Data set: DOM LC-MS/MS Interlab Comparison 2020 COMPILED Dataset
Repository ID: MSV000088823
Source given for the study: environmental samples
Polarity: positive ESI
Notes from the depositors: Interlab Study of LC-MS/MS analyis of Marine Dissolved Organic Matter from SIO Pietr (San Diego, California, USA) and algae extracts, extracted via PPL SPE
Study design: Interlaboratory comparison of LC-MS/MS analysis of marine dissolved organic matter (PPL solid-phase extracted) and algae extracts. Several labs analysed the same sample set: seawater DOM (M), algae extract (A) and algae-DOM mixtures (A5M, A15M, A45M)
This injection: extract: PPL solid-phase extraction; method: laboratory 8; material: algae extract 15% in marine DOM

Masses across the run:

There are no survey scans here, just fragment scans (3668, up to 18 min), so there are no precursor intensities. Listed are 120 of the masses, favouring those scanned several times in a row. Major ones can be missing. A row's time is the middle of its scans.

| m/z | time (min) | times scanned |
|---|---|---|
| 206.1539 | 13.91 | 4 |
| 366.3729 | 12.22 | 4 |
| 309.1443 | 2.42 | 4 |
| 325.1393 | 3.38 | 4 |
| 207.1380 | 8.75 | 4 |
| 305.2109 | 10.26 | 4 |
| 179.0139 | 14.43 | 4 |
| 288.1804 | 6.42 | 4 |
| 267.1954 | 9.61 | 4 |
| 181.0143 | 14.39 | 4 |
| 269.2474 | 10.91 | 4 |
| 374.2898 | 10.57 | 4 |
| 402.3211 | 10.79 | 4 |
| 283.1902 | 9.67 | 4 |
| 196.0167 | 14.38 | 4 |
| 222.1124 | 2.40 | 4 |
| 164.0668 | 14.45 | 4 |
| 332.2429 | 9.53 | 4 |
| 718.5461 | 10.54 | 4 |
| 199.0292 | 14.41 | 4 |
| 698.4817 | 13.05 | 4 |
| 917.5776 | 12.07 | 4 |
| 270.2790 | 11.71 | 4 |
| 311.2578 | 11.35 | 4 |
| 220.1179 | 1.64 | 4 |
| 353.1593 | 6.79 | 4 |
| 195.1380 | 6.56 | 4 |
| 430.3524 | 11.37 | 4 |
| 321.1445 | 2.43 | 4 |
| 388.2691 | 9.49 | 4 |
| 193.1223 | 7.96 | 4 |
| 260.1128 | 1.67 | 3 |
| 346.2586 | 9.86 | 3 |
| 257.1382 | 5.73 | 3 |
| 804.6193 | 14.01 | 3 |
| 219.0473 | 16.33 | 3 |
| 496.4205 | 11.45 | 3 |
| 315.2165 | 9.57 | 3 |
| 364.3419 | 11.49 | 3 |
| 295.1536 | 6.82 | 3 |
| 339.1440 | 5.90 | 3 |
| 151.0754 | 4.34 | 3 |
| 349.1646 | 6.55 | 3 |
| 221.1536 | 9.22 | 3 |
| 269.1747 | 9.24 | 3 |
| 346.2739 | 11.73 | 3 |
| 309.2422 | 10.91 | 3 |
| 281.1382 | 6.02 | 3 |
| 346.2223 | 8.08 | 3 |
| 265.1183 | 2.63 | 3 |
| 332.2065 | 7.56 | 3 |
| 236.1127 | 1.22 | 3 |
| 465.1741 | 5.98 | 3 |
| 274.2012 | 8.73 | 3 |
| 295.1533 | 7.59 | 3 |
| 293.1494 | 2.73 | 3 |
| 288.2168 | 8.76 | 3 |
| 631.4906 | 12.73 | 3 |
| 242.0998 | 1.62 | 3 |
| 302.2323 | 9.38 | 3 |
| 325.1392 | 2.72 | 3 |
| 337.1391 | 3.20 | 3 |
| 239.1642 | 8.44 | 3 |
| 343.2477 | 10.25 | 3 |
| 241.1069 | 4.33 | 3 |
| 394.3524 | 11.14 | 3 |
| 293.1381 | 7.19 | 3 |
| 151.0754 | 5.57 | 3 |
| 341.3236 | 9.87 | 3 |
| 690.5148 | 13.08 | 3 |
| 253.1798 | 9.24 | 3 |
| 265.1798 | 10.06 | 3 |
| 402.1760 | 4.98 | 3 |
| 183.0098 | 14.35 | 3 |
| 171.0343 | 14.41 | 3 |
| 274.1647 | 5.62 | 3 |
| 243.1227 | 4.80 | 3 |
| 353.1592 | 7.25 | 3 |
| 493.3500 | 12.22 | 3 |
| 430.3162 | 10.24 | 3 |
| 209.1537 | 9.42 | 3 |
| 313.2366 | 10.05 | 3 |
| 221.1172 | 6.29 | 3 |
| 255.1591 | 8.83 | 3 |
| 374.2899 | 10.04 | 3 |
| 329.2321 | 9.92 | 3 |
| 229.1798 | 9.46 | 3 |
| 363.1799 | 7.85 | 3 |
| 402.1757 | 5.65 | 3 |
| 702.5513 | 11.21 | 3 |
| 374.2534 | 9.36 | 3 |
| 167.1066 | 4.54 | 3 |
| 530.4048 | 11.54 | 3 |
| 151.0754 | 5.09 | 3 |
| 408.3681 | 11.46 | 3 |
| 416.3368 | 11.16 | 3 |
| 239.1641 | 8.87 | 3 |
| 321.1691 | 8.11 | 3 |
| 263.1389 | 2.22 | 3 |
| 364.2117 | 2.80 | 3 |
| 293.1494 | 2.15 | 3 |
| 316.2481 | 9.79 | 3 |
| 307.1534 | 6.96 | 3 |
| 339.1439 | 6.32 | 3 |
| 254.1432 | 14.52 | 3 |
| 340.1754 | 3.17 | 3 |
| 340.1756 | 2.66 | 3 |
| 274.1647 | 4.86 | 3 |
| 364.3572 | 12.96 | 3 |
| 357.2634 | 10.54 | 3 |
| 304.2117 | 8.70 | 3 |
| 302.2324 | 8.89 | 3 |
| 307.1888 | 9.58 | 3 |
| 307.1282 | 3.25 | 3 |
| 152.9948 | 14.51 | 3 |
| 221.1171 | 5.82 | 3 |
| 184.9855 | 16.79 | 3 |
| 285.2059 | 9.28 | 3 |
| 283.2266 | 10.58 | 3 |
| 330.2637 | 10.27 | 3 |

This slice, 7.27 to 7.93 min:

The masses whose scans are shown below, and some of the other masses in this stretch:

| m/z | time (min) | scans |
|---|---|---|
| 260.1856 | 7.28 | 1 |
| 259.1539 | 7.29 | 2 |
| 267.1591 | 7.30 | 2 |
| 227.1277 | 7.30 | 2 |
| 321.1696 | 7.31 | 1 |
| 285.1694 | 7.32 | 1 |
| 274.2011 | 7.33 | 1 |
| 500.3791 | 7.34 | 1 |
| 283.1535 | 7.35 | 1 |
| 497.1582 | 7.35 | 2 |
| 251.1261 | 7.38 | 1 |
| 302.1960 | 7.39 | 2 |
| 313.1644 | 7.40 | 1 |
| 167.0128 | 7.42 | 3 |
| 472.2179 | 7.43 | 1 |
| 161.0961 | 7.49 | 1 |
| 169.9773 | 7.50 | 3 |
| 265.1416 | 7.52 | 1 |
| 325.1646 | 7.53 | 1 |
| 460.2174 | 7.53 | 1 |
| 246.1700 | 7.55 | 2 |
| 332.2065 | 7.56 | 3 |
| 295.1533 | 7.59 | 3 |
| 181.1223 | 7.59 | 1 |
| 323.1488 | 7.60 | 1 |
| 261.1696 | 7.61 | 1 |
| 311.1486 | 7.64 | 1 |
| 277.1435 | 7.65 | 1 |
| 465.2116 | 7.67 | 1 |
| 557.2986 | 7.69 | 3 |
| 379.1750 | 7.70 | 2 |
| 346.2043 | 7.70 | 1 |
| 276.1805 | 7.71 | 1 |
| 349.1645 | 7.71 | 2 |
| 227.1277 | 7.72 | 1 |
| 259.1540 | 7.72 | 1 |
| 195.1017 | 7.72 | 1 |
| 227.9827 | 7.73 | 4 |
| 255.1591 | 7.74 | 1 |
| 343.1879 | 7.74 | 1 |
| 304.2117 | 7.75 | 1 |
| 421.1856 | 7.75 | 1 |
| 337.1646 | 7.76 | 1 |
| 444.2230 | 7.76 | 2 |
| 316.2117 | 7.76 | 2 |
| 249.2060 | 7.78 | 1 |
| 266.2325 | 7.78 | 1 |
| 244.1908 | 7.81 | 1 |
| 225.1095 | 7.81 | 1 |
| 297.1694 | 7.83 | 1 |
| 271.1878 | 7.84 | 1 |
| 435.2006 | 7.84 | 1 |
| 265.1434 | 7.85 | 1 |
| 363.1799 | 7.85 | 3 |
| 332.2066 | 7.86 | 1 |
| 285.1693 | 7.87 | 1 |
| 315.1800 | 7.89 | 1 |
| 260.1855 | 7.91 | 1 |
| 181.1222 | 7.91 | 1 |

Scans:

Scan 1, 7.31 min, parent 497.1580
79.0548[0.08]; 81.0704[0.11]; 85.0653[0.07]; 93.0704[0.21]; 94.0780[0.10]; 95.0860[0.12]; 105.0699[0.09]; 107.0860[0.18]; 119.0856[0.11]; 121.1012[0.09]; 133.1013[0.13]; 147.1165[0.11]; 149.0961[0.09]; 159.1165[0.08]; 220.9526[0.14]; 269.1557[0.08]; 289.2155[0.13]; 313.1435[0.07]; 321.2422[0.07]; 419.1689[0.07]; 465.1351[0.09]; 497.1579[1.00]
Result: By mass alone: 149.0961 C10H13O+, 133.1013 C10H13+, 121.1012 C9H13+, 119.0856 C9H11+, 107.0860 C8H11+, 105.0699 C8H9+, 95.0860 C7H11+, 93.0704 C7H9+, 85.0653 C5H9O+, 81.0704 C6H9+, 79.0548 C6H7+.

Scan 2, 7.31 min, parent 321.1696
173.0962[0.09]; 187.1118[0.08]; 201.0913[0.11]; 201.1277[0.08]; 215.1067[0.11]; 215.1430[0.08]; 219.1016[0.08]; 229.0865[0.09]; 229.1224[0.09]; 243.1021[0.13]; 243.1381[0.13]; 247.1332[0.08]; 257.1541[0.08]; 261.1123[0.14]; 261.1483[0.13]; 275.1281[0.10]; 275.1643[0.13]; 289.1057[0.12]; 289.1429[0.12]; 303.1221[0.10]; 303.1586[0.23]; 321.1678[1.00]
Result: Losses from the precursor: CH2O2 to 275.1643, C2H6O to 275.1281, C2H4O2 to 261.1483, CH2O2 + H2O to 257.1541.

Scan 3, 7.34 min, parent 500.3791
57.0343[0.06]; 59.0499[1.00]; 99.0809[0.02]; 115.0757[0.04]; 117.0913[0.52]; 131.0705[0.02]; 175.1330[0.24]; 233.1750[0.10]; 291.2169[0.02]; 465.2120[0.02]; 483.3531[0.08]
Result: Likely PPG (8), CC(O)COC(C)COC(C)COC(C)COC(C)COC(C)COC(C)COC(C)CO (C24H50O9, [M+NH4]+). Likely class: Organooxygen compounds.
Possible structures for C24H50O9 [M+NH4]+ (probability): PPG (8), CC(O)COC(C)COC(C)COC(C)COC(C)COC(C)COC(C)COC(C)CO: 72% | CC(O)COC(C)COC(C)COC(C)COCC(C)OCC(C)OCC(C)OCC(C)O: 6% | something else: 22%
Fragment ions: 57.0343 C3H5O+ | 59.0499 C3H7O+ | 117.0913 C6H13O2+ | 175.1330 C9H19O3+ | 233.1750 C12H25O4+ | 483.3531 C24H51O9+ (loss of NH3)

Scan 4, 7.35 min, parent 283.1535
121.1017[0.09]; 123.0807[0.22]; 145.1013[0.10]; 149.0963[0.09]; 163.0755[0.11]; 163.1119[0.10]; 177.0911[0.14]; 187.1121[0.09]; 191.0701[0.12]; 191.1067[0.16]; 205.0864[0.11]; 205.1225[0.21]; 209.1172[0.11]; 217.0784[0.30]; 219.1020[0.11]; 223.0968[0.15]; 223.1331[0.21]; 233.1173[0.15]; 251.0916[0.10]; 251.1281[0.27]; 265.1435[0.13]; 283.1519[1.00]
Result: Losses from the precursor: H2O to 265.1435, CH4O to 251.1281, C2H4O2 to 223.1331, C6H10O5 to 121.1017. By mass alone: 163.1119 C11H15O+, 149.0963 C10H13O+, 145.1013 C11H13+, 123.0807 C8H11O+, 121.1017 C9H13+.

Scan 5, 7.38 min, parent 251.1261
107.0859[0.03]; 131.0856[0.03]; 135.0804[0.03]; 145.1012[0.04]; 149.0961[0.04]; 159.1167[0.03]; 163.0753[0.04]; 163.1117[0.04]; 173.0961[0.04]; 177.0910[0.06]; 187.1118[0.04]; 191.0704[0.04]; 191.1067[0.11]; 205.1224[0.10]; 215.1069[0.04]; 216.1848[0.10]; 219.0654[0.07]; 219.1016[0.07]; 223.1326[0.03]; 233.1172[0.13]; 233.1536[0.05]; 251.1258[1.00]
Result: Composition C12H20NaO4+; not identified further. Another ion of the same compound would help confirm this.
Fragment ions: 107.0859 C8H11+ (loss of C4H9NaO4) | 131.0856 C10H11+ | 135.0804 C9H11O+ | 145.1012 C11H13+ | 149.0961 C10H13O+ | 159.1167 C12H15+ | 163.0753 C10H11O2+ | 163.1117 C11H15O+ | 173.0961 C12H13O+ | 177.0910 C11H13O2+ | 191.1067 C12H15O2+ | 251.1258 C12H20NaO4+ (precursor)

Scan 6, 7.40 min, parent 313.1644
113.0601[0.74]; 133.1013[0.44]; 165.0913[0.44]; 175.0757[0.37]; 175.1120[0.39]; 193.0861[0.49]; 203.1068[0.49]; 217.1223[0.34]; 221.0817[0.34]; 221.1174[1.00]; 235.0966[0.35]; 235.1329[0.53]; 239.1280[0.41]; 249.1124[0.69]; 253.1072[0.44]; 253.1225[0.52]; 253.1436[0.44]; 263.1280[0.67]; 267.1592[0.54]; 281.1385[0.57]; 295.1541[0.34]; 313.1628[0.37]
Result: C16H25O6+; most likely C16H24O6 as [M+H]+. No structure assigned.
Fragment ions: 113.0601 C6H9O2+ | 133.1013 C10H13+ (loss of C6H12O6) | 165.0913 C10H13O2+ (loss of C6H12O4) | 175.1120 C12H15O+ (loss of C4H10O5) | 193.0861 C11H13O3+ (loss of C5H12O3) | 203.1068 C13H15O2+ | 217.1223 C14H17O2+ | 221.1174 C13H17O3+ (loss of C3H8O3) | 235.0966 C13H15O4+ | 235.1329 C14H19O3+ (loss of C2H6O3) | 239.1280 C13H19O4+ (loss of C3H6O2) | 249.1124 C14H17O4+ | 253.1072 C13H17O5+ (loss of C3H8O) | 253.1436 C14H21O4+ (loss of C2H4O2) | 263.1280 C15H19O4+ | 267.1592 C15H23O4+ (loss of CH2O2) | 281.1385 C15H21O5+ (loss of CH4O) | 295.1541 C16H23O5+ (loss of H2O) | 313.1628 C16H25O6+ (precursor)

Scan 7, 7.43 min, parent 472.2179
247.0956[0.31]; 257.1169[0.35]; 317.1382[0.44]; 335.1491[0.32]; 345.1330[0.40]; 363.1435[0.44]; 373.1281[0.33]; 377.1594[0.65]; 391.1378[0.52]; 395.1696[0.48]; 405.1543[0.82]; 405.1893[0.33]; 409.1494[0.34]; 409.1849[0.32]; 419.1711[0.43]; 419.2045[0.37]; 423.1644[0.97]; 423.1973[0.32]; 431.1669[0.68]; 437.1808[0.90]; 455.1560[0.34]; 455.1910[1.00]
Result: C22H34NO10+; most likely C22H30O10 as [M+NH4]+. No structure assigned.
Fragment ions: 257.1169 C16H17O3+ | 335.1491 C18H23O6+ (loss of C4H11NO4) | 345.1330 C19H21O6+ | 363.1435 C19H23O7+ | 373.1281 C20H21O7+ | 377.1594 C20H25O7+ | 395.1696 C20H27O8+ (loss of C2H7NO2) | 405.1543 C21H25O8+ | 409.1494 C20H25O9+ | 419.1711 C22H27O8+ (loss of 2 H2O + NH3) | 437.1808 C22H29O9+ (loss of H2O + NH3) | 455.1910 C22H31O10+ (loss of NH3)

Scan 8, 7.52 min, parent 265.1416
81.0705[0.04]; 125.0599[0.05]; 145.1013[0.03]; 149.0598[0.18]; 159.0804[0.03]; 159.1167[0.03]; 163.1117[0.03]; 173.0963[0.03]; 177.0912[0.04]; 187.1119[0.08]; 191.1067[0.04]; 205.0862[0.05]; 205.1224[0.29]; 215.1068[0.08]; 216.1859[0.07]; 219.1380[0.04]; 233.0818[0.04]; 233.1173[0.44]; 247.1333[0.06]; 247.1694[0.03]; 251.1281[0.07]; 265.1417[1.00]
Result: Losses from the precursor: CH4O to 233.1173. By mass alone: 163.1117 C11H15O+, 159.1167 C12H15+, 159.0804 C11H11O+, 145.1013 C11H13+, 125.0599 C7H9O2+, 81.0705 C6H9+.

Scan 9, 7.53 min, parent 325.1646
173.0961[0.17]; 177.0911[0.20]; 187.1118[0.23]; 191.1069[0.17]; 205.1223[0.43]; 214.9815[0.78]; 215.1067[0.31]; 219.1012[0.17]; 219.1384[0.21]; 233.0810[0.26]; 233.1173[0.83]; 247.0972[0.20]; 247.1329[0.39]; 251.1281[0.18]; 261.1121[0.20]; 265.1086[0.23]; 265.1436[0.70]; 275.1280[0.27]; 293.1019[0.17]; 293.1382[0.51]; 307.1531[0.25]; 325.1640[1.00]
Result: C17H25O6+; most likely C17H24O6 as [M+H]+. No structure assigned.
Fragment ions: 173.0961 C12H13O+ (loss of C5H12O5) | 177.0911 C11H13O2+ (loss of C6H12O4) | 187.1118 C13H15O+ (loss of C4H10O5) | 191.1069 C12H15O2+ (loss of C5H10O4) | 205.1223 C13H17O2+ (loss of C4H8O4) | 215.1067 C14H15O2+ | 219.1012 C13H15O3+ (loss of C4H10O3) | 219.1384 C14H19O2+ (loss of C3H6O4) | 233.1173 C14H17O3+ (loss of C3H8O3) | 247.0972 C14H15O4+ | 247.1329 C15H19O3+ (loss of C2H6O3) | 251.1281 C14H19O4+ (loss of C3H6O2) | 261.1121 C15H17O4+ | 265.1086 C14H17O5+ (loss of C3H8O) | 265.1436 C15H21O4+ (loss of C2H4O2) | 275.1280 C16H19O4+ | 293.1382 C16H21O5+ (loss of CH4O) | 325.1640 C17H25O6+ (precursor)

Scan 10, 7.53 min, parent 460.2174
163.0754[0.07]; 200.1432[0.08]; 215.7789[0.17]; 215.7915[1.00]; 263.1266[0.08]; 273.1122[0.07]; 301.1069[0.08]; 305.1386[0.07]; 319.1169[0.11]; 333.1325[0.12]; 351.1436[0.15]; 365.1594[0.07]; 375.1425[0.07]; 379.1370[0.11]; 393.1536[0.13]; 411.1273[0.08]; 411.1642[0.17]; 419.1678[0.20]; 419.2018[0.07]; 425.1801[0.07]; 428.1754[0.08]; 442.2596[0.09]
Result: Unknown.

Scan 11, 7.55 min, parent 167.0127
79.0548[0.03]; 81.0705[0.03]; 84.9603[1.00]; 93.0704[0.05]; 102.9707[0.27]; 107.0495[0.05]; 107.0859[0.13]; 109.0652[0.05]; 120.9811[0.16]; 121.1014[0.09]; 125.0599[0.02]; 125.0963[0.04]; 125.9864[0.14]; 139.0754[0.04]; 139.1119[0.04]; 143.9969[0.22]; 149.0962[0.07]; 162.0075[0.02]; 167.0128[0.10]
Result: Reads as inorganic or metal-containing ion.

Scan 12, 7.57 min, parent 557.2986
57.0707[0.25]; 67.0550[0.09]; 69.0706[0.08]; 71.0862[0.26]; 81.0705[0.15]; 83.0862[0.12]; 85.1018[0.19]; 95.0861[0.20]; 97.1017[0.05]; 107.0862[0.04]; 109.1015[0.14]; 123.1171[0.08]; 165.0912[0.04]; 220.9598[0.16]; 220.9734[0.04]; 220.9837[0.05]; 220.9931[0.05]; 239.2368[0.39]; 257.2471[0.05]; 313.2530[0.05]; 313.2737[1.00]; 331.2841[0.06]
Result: Probably SQMG 16:0, C25H48O11S, as [M+H]+.
Fragment ions: 57.0707 C4H9+ | 67.0550 C5H7+ | 69.0706 C5H9+ | 71.0862 C5H11+ | 81.0705 C6H9+ | 83.0862 C6H11+ | 85.1018 C6H13+ | 95.0861 C7H11+ | 97.1017 C7H13+ | 107.0862 C8H11+ | 109.1015 C8H13+ | 123.1171 C9H15+ | 165.0912 C10H13O2+ | 220.9931 C6H5O9+ | 239.2368 C16H31O+ | 257.2471 C16H33O2+ | 313.2530 C22H33O+ | 313.2737 C19H37O3+ | 331.2841 C19H39O4+

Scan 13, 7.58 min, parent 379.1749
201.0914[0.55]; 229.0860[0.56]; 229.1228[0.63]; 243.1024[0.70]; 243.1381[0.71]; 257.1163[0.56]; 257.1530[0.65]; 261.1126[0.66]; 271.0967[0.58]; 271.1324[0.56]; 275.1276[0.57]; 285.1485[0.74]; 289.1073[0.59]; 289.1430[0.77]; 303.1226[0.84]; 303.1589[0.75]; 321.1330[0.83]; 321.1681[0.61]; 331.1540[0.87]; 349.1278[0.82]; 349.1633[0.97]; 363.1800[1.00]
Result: C20H27O7+; most likely C20H26O7 as [M+H]+. No structure assigned.
Fragment ions: 201.0914 C13H13O2+ (loss of C7H14O5) | 229.0860 C14H13O3+ (loss of C6H14O4) | 229.1228 C15H17O2+ (loss of C5H10O5) | 243.1024 C15H15O3+ (loss of C5H12O4) | 243.1381 C16H19O2+ (loss of C4H8O5) | 261.1126 C15H17O4+ (loss of C5H10O3) | 275.1276 C16H19O4+ (loss of C4H8O3) | 285.1485 C18H21O3+ (loss of C2H6O4) | 289.1073 C16H17O5+ (loss of C4H10O2) | 303.1226 C17H19O5+ (loss of C3H8O2) | 303.1589 C18H23O4+ (loss of C2H4O3) | 321.1330 C17H21O6+ (loss of C3H6O) | 331.1540 C19H23O5+ (loss of CH4O2)

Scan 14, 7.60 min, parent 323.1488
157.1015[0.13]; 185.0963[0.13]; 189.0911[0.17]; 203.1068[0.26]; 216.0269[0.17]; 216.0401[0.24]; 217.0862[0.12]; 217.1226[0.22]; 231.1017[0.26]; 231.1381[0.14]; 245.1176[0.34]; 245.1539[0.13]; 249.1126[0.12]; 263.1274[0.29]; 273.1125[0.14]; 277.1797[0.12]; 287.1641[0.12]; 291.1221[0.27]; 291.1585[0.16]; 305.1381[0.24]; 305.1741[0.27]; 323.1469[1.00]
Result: Losses from the precursor: H2O to 305.1381, C2H4O2 to 263.1274. By mass alone: 157.1015 C12H13+.

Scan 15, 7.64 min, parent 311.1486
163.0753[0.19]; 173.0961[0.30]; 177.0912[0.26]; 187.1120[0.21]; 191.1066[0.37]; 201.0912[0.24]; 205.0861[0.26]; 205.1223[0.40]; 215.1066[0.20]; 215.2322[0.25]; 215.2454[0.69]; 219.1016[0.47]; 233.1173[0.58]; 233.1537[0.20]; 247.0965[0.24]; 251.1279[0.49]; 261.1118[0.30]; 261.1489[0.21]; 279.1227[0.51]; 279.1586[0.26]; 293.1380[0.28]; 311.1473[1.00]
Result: Losses from the precursor: H2O to 293.1380, CH4O to 279.1227, C2H4O2 to 251.1279. By mass alone: 173.0961 C12H13O+.

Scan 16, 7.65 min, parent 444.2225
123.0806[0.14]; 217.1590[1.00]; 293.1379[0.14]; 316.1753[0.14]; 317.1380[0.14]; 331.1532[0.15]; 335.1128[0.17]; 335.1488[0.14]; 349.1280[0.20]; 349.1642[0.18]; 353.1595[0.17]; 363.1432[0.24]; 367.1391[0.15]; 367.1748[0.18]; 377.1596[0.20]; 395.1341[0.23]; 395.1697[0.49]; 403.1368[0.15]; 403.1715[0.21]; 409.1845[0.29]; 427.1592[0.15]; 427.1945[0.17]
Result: C21H34NO9+; most likely C21H30O9 as [M+NH4]+. No structure assigned.
Fragment ions: 123.0806 C8H11O+ | 217.1590 C15H21O+ | 316.1753 C15H26NO6+ (loss of C6H8O3) | 335.1488 C18H23O6+ | 349.1280 C18H21O7+ | 349.1642 C19H25O6+ | 353.1595 C18H25O7+ (loss of C3H9NO2) | 367.1391 C18H23O8+ | 367.1748 C19H27O7+ (loss of C2H7NO2) | 377.1596 C20H25O7+ | 395.1697 C20H27O8+

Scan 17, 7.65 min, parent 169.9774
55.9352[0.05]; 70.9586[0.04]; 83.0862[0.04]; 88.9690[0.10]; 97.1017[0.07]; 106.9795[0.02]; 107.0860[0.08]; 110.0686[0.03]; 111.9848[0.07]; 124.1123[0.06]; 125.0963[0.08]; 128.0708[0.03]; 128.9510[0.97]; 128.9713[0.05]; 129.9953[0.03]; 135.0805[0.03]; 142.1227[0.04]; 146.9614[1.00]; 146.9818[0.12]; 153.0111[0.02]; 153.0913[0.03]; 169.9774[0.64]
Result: Reads as inorganic or metal-containing ion.

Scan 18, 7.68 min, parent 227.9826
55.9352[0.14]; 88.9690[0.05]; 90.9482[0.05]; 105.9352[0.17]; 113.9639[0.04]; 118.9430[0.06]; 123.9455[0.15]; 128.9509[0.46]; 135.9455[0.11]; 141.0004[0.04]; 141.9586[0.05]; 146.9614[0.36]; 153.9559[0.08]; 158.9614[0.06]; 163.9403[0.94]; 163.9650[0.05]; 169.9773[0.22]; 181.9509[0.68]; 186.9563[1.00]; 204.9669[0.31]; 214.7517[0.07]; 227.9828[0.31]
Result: Reads as inorganic or metal-containing ion.

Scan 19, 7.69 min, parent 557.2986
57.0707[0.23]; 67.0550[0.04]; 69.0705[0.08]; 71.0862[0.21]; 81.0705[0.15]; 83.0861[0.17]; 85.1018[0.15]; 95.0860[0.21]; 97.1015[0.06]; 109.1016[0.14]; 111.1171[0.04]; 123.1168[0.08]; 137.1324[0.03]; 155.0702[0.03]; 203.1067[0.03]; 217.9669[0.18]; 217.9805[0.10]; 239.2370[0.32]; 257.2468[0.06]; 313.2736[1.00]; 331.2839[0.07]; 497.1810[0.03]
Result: Probably SQMG 16:0, C25H48O11S, as [M+H]+.
Fragment ions: 57.0707 C4H9+ | 67.0550 C5H7+ | 69.0705 C5H9+ | 71.0862 C5H11+ | 81.0705 C6H9+ | 83.0861 C6H11+ | 85.1018 C6H13+ | 95.0860 C7H11+ | 97.1015 C7H13+ | 109.1016 C8H13+ | 111.1171 C8H15+ | 123.1168 C9H15+ | 239.2370 C16H31O+ | 313.2736 C19H37O3+

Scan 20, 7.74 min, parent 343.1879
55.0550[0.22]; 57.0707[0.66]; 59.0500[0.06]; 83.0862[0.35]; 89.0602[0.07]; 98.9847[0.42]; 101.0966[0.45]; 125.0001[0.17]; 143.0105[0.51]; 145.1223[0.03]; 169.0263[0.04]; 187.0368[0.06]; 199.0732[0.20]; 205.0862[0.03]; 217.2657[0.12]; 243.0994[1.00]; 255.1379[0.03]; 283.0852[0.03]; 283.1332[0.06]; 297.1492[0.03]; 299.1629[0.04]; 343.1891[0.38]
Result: C14H32O7P+; most likely C14H31O7P as [M+H]+. No structure assigned. Likely class: Organic phosphoric acids and derivatives.
Fragment ions: 55.0550 C4H7+ | 57.0707 C4H9+ | 59.0500 C3H7O+ | 83.0862 C6H11+ | 89.0602 C4H9O2+ | 98.9847 H4O4P+ | 101.0966 C6H13O+ | 125.0001 C2H6O4P+ | 143.0105 C2H8O5P+ | 169.0263 C4H10O5P+ (loss of C10H22O2) | 187.0368 C4H12O6P+ (loss of C10H20O) | 199.0732 C6H16O5P+ (loss of C8H16O2) | 243.0994 C8H20O6P+ (loss of C6H12O) | 299.1629 C12H28O6P+ (loss of C2H4O) | 343.1891 C14H32O7P+ (precursor)

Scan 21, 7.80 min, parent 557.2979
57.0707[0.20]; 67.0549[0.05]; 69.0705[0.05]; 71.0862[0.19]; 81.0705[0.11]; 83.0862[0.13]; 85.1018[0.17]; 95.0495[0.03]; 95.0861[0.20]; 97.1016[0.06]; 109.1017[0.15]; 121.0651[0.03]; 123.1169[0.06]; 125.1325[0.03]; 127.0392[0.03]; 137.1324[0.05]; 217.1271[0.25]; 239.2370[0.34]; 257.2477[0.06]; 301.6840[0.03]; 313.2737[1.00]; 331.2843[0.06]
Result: Probably SQMG 16:0, C25H48O11S, as [M+H]+.
Fragment ions: 57.0707 C4H9+ | 67.0549 C5H7+ | 69.0705 C5H9+ | 71.0862 C5H11+ | 81.0705 C6H9+ | 83.0862 C6H11+ | 85.1018 C6H13+ | 95.0861 C7H11+ | 97.1016 C7H13+ | 109.1017 C8H13+ | 123.1169 C9H15+ | 137.1324 C10H17+ | 217.1271 C11H21O2S+ | 239.2370 C16H31O+ | 257.2477 C16H33O2+ | 313.2737 C19H37O3+ | 331.2843 C19H39O4+

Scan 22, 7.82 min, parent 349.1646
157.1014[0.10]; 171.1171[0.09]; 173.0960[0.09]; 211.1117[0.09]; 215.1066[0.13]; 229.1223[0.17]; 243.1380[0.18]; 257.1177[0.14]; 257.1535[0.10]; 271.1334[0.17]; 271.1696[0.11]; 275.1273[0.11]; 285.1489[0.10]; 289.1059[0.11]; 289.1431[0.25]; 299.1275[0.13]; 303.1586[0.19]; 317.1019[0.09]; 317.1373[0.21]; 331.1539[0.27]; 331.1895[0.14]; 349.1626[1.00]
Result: Losses from the precursor: H2O to 331.1539, C2H4O2 to 289.1431, CH2O2 + H2O to 285.1489. By mass alone: 173.0960 C12H13O+, 171.1171 C13H15+, 157.1014 C12H13+.

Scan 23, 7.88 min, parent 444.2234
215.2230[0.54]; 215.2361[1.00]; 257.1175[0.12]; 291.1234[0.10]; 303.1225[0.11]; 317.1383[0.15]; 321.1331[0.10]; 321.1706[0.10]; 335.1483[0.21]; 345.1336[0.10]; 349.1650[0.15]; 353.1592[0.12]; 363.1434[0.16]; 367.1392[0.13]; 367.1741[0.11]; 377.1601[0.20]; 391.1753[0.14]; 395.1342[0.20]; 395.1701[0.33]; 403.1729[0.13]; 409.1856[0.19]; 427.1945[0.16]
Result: Probably not a sample metabolite as such: calcium adduct ion, CaC18H39NO7Na+.

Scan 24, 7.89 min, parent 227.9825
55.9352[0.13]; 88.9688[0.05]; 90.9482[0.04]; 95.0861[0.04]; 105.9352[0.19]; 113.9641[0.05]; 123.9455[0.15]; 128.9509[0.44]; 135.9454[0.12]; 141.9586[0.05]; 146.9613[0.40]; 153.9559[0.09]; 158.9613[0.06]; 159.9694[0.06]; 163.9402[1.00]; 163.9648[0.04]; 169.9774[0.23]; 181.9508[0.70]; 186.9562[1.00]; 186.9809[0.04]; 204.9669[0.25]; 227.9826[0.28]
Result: Reads as inorganic or metal-containing ion.

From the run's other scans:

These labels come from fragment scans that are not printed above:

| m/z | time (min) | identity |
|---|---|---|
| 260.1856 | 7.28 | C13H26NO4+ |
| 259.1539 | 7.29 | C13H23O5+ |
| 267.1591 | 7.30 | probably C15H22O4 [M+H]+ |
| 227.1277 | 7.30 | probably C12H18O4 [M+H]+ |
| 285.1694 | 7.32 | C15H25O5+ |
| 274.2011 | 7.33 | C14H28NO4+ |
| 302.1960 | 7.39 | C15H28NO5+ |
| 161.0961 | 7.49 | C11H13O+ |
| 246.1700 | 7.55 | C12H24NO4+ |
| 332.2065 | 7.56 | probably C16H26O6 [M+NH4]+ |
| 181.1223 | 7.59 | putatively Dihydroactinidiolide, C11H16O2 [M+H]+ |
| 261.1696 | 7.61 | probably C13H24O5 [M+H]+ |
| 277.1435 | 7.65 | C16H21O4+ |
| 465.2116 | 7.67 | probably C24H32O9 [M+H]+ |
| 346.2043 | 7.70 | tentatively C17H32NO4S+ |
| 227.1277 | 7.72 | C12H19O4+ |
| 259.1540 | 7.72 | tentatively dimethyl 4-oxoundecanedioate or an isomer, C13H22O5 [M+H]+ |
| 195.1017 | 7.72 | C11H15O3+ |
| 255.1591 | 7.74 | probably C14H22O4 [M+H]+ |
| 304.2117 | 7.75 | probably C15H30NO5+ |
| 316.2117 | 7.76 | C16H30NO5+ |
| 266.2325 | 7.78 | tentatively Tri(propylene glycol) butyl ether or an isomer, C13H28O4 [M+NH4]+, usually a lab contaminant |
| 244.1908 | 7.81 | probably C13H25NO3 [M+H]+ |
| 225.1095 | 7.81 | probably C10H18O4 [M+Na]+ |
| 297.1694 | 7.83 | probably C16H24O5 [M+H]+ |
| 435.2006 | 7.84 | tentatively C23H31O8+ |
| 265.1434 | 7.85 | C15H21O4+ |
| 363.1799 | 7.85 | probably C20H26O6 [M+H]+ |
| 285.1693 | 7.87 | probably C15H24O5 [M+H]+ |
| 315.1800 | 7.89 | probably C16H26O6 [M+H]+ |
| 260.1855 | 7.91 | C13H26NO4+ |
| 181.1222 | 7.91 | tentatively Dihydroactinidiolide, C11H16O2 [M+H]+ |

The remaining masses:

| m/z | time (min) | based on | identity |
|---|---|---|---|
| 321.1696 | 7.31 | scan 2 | unlabelled |
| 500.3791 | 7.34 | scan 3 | likely PPG (8), C24H50O9 [M+NH4]+, usually a lab contaminant |
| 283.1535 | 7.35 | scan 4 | unlabelled |
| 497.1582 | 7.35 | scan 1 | unlabelled |
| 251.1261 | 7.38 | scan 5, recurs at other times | probably C12H20NaO4+ (perhaps background, or a peak's tail) |
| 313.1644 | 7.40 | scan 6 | probably C16H24O6 [M+H]+ |
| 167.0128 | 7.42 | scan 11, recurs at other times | probably an inorganic or metal-containing ion (perhaps background, or a peak's tail) |
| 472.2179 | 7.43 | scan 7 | probably C22H30O10 [M+NH4]+ |
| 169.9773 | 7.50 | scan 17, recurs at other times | probably an inorganic or metal-containing ion (perhaps background, or a peak's tail) |
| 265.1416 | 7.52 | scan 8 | unlabelled |
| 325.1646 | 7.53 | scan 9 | probably C17H24O6 [M+H]+ |
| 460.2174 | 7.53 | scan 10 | unlabelled |
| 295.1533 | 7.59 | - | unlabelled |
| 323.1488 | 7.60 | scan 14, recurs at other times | unlabelled (perhaps background, or a peak's tail) |
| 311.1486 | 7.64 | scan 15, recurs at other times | unlabelled (perhaps background, or a peak's tail) |
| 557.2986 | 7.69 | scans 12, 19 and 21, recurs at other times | likely SQMG 16:0, C25H48O11S [M+H]+ (perhaps background, or a peak's tail) |
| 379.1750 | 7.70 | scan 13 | probably C20H26O7 [M+H]+ |
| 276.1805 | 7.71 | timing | probably [M+NH4]+ of the molecule that gives 259.1540 (tentatively dimethyl 4-oxoundecanedioate or an isomer) |
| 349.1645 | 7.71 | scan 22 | unlabelled |
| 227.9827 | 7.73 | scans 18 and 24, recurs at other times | probably an inorganic or metal-containing ion (perhaps background, or a peak's tail) |
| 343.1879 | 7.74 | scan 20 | probably C14H31O7P [M+H]+ |
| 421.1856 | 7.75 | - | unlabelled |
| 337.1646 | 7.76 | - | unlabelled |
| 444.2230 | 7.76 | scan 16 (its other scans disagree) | probably C21H30O9 [M+NH4]+ |
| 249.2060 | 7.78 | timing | probably [M+H]+ of the molecule that gives 266.2325 (tentatively Tri(propylene glycol) butyl ether or an isomer), usually a lab contaminant |
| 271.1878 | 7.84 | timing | probably [M+Na]+ of the molecule that gives 266.2325 (tentatively Tri(propylene glycol) butyl ether or an isomer), usually a lab contaminant |
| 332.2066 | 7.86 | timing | probably [M+NH4]+ of the molecule that gives 315.1800 (C16H26O6) |

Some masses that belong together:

- At 7.72 min, 2 masses probably come from one molecule, tentatively dimethyl 4-oxoundecanedioate or an isomer (C13H22O5): 259.1540 [M+H]+ and 276.1805 [M+NH4]+.
- At 7.78 min, 3 masses probably come from one molecule, tentatively Tri(propylene glycol) butyl ether or an isomer (C13H28O4), usually a lab contaminant: 266.2325 [M+NH4]+, 249.2060 [M+H]+ and 271.1878 [M+Na]+.
- At 7.89 min, 2 masses probably come from one molecule, C16H26O6: 315.1800 [M+H]+ and 332.2066 [M+NH4]+.